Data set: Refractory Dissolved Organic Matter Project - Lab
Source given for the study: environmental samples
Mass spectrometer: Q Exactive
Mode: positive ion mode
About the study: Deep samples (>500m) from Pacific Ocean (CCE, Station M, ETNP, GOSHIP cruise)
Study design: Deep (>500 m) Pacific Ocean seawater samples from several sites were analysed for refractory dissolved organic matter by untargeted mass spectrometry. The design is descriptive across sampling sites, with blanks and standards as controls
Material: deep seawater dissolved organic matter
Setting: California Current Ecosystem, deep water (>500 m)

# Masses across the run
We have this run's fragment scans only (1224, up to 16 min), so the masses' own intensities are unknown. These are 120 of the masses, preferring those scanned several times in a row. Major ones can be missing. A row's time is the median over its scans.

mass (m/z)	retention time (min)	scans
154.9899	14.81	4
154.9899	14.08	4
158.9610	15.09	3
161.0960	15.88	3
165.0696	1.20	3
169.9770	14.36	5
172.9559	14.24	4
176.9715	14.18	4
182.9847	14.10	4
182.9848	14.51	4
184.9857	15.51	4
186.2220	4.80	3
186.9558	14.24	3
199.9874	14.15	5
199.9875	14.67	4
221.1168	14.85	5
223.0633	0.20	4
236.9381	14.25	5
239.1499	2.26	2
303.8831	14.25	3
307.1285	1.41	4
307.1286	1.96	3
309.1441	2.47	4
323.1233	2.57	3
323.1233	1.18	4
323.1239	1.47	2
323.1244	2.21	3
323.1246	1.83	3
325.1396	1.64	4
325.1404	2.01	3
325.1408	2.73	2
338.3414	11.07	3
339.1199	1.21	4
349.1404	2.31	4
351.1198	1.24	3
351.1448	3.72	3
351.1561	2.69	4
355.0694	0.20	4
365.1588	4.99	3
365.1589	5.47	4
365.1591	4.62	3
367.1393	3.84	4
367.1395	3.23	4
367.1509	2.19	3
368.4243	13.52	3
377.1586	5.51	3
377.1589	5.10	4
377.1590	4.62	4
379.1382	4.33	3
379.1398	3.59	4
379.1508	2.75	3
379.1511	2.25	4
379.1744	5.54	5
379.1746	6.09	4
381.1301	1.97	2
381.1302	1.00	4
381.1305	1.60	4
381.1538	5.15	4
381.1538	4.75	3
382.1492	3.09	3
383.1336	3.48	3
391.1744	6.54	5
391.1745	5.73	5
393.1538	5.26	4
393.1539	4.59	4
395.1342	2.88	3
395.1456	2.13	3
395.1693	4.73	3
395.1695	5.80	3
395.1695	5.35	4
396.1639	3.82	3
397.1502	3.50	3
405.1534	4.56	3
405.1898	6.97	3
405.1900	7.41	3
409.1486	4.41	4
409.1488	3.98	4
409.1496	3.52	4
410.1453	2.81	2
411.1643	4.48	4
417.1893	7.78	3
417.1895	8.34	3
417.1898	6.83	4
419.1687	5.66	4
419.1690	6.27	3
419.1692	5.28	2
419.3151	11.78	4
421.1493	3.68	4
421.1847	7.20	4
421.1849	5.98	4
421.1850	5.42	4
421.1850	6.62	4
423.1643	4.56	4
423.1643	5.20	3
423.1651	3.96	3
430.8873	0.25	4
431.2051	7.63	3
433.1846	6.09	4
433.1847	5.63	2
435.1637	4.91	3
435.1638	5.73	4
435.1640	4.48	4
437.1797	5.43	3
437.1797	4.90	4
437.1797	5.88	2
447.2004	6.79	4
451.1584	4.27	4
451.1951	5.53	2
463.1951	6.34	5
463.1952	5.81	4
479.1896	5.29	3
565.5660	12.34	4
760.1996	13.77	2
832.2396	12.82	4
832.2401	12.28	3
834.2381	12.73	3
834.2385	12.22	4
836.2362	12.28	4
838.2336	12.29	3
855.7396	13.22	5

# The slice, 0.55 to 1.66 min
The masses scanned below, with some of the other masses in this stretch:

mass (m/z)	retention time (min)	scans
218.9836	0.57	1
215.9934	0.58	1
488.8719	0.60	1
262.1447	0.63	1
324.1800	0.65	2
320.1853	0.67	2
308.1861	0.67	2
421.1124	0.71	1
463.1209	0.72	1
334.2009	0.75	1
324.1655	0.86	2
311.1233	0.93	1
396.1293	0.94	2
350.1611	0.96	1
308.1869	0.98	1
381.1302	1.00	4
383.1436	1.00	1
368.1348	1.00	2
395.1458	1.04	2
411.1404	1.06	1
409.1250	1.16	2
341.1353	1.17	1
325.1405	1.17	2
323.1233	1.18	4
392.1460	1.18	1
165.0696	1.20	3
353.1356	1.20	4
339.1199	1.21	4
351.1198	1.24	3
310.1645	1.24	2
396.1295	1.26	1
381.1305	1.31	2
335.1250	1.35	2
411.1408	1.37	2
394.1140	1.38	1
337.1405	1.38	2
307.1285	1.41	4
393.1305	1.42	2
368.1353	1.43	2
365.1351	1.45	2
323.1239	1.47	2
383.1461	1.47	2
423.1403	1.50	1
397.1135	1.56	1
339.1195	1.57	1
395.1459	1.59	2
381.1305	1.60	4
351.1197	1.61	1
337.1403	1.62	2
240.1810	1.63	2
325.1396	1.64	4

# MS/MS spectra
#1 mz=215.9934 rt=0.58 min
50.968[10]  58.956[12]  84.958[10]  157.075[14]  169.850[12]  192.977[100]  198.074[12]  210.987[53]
Reads as inorganic or metal-containing ion. (p = 0.80)

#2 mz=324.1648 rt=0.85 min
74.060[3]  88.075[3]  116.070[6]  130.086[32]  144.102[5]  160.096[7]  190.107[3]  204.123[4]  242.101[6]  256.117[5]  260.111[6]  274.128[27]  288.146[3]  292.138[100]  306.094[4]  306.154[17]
The ion is C13H26NO8+. (p = 1.00). Class: Organooxygen compounds.
Annotated peaks:
- 116.070 C5H10NO2+
- 130.086 C6H12NO2+
- 144.102 C7H14NO2+
- 160.096 C7H14NO3+
- 242.101 C11H16NO5+
- 256.117 C12H18NO5+
- 260.111 C11H18NO6+
- 274.128 C12H20NO6+
- 292.138 C12H22NO7+ (CH4O lost)
- 306.154 C13H24NO7+ (H2O lost)

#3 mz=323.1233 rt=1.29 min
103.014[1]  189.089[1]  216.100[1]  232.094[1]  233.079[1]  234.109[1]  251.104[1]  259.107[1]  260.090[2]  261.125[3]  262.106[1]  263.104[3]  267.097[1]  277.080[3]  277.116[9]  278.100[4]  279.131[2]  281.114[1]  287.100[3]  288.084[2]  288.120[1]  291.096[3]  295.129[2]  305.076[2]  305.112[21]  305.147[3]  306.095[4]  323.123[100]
The ion is C15H19N2O6+. (p = 0.99).
Annotated peaks:
- 103.014 C2H3N2O3+
- 259.107 C14H15N2O3+ (CH2O2 + H2O lost)
- 260.090 C14H14NO4+ (CH5NO2 lost)
- 262.106 C14H16NO4+ (CH3NO2 lost)
- 267.097 C12H15N2O5+ (C3H4O lost)
- 277.080 C13H13N2O5+ (C2H6O lost)
- 291.096 C14H15N2O5+ (CH4O lost)
- 305.112 C15H17N2O5+ (H2O lost)
- 306.095 C15H16NO6+ (NH3 lost)
- 323.123 C15H19N2O6+ (precursor)

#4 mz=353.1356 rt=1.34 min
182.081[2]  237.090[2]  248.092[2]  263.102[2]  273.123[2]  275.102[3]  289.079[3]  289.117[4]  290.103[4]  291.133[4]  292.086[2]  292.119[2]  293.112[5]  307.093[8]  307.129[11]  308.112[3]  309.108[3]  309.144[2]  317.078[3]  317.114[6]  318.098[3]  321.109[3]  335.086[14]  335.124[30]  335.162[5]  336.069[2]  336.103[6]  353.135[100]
Mass differences fit H2O to 335.124, 2 H2O to 317.114, CH2O2 to 307.129, C2H6O to 307.093.

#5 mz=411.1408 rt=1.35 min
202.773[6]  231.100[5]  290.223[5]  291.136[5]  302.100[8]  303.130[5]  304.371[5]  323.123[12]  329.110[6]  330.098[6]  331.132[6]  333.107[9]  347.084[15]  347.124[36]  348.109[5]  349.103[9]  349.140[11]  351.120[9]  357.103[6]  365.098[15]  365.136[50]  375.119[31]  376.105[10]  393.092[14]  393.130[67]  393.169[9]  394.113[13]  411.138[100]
Tentative composition C21H24NaO7+. (p = 0.53).
Annotated peaks:
- 231.100 C14H15O3+
- 291.136 C20H19O2+
- 323.123 C18H20NaO4+ (C3H4O3 lost)
- 333.107 C19H18NaO4+ (C2H6O3 lost)
- 347.124 C20H20NaO4+ (CH2O2 + H2O lost)
- 349.103 C19H18NaO5+ (C2H6O2 lost)
- 349.140 C20H22NaO4+ (CH2O3 lost)
- 365.098 C19H18NaO6+ (C2H6O lost)
- 365.136 C20H22NaO5+ (CH2O2 lost)
- 393.130 C21H22NaO6+ (H2O lost)
- 411.138 C21H24NaO7+ (precursor)

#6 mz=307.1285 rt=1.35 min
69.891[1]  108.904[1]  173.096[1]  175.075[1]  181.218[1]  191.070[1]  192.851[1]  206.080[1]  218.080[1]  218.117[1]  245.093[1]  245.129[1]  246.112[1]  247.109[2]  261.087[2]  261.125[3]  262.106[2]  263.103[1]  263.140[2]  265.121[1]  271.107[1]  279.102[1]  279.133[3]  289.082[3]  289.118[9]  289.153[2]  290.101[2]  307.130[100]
Mass differences fit NH3 to 290.101, H2O to 289.118, CO to 279.133, CH3NO to 262.106.

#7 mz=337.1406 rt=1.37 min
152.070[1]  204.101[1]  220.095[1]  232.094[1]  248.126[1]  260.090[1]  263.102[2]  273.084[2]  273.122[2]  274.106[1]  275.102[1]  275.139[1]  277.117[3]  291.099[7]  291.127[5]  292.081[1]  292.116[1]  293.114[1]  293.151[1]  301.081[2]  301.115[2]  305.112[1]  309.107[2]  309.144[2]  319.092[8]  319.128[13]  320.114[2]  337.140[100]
Tentative composition C16H21N2O6+. (p = 0.85).
Annotated peaks:
- 152.070 C8H10NO2+
- 204.101 C12H14NO2+
- 220.095 C12H14NO3+
- 260.090 C14H14NO4+ (C2H7NO2 lost)
- 263.102 C13H15N2O4+ (C3H6O2 lost)
- 273.122 C15H17N2O3+ (CH2O2 + H2O lost)
- 274.106 C15H16NO4+ (CH5NO2 lost)
- 275.102 C14H15N2O4+ (C2H6O2 lost)
- 275.139 C15H19N2O3+ (CH2O3 lost)
- 277.117 C14H17N2O4+ (C2H4O2 lost)
- 292.081 C14H14NO6+ (C2H7N lost)
- 292.116 C15H18NO5+ (CH3NO lost)
- 305.112 C15H17N2O5+ (CH4O lost)
- 309.107 C14H17N2O6+ (C2H4 lost)
- 309.144 C15H21N2O5+ (CO lost)
- 319.128 C16H19N2O5+ (H2O lost)
- 337.140 C16H21N2O6+ (precursor)

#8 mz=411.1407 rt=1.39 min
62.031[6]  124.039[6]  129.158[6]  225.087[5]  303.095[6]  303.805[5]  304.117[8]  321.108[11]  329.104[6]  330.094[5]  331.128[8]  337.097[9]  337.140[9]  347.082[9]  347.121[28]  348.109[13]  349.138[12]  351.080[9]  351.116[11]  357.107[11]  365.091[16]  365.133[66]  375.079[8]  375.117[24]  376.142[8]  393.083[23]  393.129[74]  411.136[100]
Mass differences fit H2O to 393.129, CH2O2 to 365.133, 3 H2O to 357.107, C2H2O3 to 337.140. Small ions: 124.039 C6H6NO2+.

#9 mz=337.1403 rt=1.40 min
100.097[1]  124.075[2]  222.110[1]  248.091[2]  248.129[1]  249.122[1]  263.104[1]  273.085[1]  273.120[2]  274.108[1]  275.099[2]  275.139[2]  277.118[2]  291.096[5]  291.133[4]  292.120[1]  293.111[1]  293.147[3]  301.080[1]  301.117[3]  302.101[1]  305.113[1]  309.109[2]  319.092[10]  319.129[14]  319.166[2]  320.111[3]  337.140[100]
Mass differences fit H2O to 319.129, 2 H2O to 301.117, CH2O2 to 291.133, C2H4O2 to 277.118. Small ions: 124.075 C7H10NO+.

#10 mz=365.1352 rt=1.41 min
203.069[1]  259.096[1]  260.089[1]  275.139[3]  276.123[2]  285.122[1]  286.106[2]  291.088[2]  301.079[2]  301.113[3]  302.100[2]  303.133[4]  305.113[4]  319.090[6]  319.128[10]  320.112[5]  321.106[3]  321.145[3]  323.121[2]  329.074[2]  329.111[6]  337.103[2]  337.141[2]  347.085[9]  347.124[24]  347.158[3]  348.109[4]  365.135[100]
Tentative composition C20H22NaO5+. Another ion of the same compound would help confirm this. (p = 0.51).
Annotated peaks:
- 203.069 C12H11O3+
- 259.096 C15H15O4+
- 275.139 C18H20NaO+ (C2H2O4 lost)
- 305.113 C18H18NaO3+ (C2H4O2 lost)
- 319.128 C19H20NaO3+ (CH2O2 lost)
- 321.145 C19H22NaO3+ (CO2 lost)
- 337.103 C18H18NaO5+ (C2H4 lost)
- 337.141 C19H22NaO4+ (CO lost)
- 347.124 C20H20NaO4+ (H2O lost)
- 365.135 C20H22NaO5+ (precursor)

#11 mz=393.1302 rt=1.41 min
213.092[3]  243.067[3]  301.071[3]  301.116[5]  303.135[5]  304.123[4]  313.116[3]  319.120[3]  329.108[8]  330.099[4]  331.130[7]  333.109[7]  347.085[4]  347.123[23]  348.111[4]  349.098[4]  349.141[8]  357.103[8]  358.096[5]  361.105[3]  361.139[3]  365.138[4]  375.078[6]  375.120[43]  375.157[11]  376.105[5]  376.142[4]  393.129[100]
Tentative composition C21H22NaO6+. Another ion of the same compound would help confirm this. (p = 0.78).
Annotated peaks:
- 331.130 C20H20NaO3+ (CH2O3 lost)
- 333.109 C19H18NaO4+ (C2H4O2 lost)
- 347.123 C20H20NaO4+ (CH2O2 lost)
- 349.141 C20H22NaO4+ (CO2 lost)
- 375.120 C21H20NaO5+ (H2O lost)
- 393.129 C21H22NaO6+ (precursor)

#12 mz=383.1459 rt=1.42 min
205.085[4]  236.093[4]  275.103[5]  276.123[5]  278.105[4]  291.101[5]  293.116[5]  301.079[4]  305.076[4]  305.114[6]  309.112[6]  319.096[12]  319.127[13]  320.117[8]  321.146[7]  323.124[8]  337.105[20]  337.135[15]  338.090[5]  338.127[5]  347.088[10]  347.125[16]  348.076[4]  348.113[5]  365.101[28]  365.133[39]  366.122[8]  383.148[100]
Mass differences fit H2O to 365.133, 2 H2O to 347.125, C2H4O2 to 323.124.

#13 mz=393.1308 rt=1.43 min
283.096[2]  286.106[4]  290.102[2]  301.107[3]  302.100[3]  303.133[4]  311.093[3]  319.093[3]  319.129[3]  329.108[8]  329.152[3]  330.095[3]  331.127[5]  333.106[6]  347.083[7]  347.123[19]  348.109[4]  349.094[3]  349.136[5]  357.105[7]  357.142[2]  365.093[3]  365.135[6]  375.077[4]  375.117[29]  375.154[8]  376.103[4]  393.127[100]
Tentative composition C21H22NaO6+. Another ion of the same compound would help confirm this.

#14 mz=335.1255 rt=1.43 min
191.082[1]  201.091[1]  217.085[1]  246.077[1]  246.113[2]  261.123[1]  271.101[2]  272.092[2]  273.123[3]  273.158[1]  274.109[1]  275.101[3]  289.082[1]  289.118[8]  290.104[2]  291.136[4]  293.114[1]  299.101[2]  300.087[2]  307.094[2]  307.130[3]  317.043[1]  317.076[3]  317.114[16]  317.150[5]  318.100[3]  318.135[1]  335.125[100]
Mass differences fit H2O to 317.114, CO to 307.130, CO2 to 291.136, CH3NO to 290.104.

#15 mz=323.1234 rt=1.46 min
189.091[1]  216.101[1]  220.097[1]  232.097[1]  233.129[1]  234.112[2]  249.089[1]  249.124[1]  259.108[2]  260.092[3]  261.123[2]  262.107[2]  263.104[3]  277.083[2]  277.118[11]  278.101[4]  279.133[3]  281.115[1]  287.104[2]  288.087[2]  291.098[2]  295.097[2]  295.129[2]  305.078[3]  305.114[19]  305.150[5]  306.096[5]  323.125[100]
Formula candidates: C13H21ClN4NaO2+, score 0.23. Mass differences fit NH3 to 306.096, CO2 to 279.133, CH3NO to 278.101, CH2O2 to 277.118.

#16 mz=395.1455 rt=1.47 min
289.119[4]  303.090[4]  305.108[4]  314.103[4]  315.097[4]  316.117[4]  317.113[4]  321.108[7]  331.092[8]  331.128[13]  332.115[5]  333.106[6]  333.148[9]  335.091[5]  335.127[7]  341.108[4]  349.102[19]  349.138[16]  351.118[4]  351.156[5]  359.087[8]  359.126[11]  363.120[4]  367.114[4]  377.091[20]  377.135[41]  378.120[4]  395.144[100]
Reads as metal adduct ion. (p = 0.67)

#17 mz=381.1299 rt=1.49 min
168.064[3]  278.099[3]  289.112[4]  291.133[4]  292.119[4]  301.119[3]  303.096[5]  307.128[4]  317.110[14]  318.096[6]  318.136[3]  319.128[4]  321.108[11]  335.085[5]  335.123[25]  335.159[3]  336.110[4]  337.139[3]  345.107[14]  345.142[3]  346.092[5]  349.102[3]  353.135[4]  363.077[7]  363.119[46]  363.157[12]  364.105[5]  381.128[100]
Reads as metal adduct ion. (p = 0.64)

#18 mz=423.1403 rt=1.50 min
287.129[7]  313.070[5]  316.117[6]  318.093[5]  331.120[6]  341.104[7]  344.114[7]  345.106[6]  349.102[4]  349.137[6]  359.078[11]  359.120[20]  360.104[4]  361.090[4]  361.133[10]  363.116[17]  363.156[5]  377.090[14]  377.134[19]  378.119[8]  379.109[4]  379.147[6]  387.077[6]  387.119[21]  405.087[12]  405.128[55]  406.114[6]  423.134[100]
Mass differences fit H2O to 405.128, 2 H2O to 387.119, CH2O2 to 377.134.

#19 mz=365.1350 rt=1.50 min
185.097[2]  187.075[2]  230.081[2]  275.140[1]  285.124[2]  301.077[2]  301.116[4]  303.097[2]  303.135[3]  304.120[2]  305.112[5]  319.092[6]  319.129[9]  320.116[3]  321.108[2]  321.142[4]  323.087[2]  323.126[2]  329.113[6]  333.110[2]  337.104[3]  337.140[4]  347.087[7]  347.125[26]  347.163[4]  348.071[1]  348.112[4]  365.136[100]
Formula candidates: C20H22NaO5+, score 0.48. Mass differences fit C2H4 to 337.104, 2 H2O to 329.113, CH2O2 to 319.129, C2H6O to 319.092.

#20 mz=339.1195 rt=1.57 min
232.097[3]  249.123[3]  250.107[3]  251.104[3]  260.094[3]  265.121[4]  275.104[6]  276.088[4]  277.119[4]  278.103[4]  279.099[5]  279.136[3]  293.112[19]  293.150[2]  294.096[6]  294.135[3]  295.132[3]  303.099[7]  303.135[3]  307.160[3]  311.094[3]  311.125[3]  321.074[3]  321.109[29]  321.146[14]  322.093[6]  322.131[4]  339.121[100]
Mass differences fit NH3 to 322.093, 2 H2O to 303.099, CH2O2 to 293.112, CH2O2 + H2O to 275.104.

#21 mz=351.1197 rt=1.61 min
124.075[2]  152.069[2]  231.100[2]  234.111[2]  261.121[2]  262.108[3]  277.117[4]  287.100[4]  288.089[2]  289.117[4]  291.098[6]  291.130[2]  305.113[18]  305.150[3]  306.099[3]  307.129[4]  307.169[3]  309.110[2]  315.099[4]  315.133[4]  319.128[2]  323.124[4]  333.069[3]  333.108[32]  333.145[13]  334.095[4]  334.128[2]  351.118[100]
Mass differences fit H2O to 333.108, CO to 323.124, CH2O2 to 305.113, C2H4O2 to 291.098. Small ions: 124.075 C7H10NO+.

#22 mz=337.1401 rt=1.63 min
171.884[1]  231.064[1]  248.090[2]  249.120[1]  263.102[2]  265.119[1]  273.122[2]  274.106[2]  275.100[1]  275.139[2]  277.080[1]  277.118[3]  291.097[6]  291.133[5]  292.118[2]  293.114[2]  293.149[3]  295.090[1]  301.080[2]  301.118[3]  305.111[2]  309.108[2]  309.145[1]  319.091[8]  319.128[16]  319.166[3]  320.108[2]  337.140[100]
Tentative composition C16H21N2O6+. (p = 0.85).
Annotated peaks:
- 231.064 C13H11O4+
- 263.102 C13H15N2O4+ (C3H6O2 lost)
- 273.122 C15H17N2O3+ (CH2O2 + H2O lost)
- 274.106 C15H16NO4+ (CH5NO2 lost)
- 277.080 C13H13N2O5+ (C3H8O lost)
- 277.118 C14H17N2O4+ (C2H4O2 lost)
- 291.097 C14H15N2O5+ (C2H6O lost)
- 291.133 C15H19N2O4+ (CH2O2 lost)
- 292.118 C15H18NO5+ (CH3NO lost)
- 293.149 C15H21N2O4+ (CO2 lost)
- 295.090 C13H15N2O6+ (C3H6 lost)
- 301.118 C16H17N2O4+ (2 H2O lost)
- 319.128 C16H19N2O5+ (H2O lost)
- 337.140 C16H21N2O6+ (precursor)

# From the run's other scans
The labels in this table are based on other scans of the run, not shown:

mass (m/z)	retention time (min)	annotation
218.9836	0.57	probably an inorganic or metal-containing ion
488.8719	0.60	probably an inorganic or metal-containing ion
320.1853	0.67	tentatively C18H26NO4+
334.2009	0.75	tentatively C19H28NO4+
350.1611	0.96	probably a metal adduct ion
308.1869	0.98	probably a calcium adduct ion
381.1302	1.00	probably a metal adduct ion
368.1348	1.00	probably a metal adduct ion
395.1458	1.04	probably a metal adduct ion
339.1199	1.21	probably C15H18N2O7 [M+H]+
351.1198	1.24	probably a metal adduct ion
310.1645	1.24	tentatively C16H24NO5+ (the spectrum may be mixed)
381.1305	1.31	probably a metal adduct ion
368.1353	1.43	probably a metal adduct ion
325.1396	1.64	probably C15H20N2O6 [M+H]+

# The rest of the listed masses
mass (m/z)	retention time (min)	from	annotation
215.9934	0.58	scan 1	probably an inorganic or metal-containing ion
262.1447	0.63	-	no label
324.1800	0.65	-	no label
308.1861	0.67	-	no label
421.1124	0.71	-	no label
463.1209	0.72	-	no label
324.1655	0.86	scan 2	C13H26NO8+
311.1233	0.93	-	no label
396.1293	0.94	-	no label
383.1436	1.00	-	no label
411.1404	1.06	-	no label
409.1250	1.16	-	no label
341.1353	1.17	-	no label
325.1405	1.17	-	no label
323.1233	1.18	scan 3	C15H19N2O6+
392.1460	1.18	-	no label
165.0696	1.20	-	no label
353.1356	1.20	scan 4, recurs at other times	no label (perhaps background, or a peak's tail)
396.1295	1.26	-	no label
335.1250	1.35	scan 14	no label
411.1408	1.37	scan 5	tentatively C21H24NaO7+
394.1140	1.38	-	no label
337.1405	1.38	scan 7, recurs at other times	tentatively C16H21N2O6+ (perhaps background, or a peak's tail)
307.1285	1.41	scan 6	no label
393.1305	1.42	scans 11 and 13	tentatively C21H22NaO6+
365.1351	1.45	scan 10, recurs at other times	tentatively C20H22NaO5+ (perhaps background, or a peak's tail)
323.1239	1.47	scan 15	no label
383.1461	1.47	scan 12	no label
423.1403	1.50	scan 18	no label
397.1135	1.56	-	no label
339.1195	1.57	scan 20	no label
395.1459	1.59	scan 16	probably a metal adduct ion
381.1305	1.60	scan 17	probably a metal adduct ion
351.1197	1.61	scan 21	no label
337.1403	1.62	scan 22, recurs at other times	tentatively C16H21N2O6+ (perhaps background, or a peak's tail)
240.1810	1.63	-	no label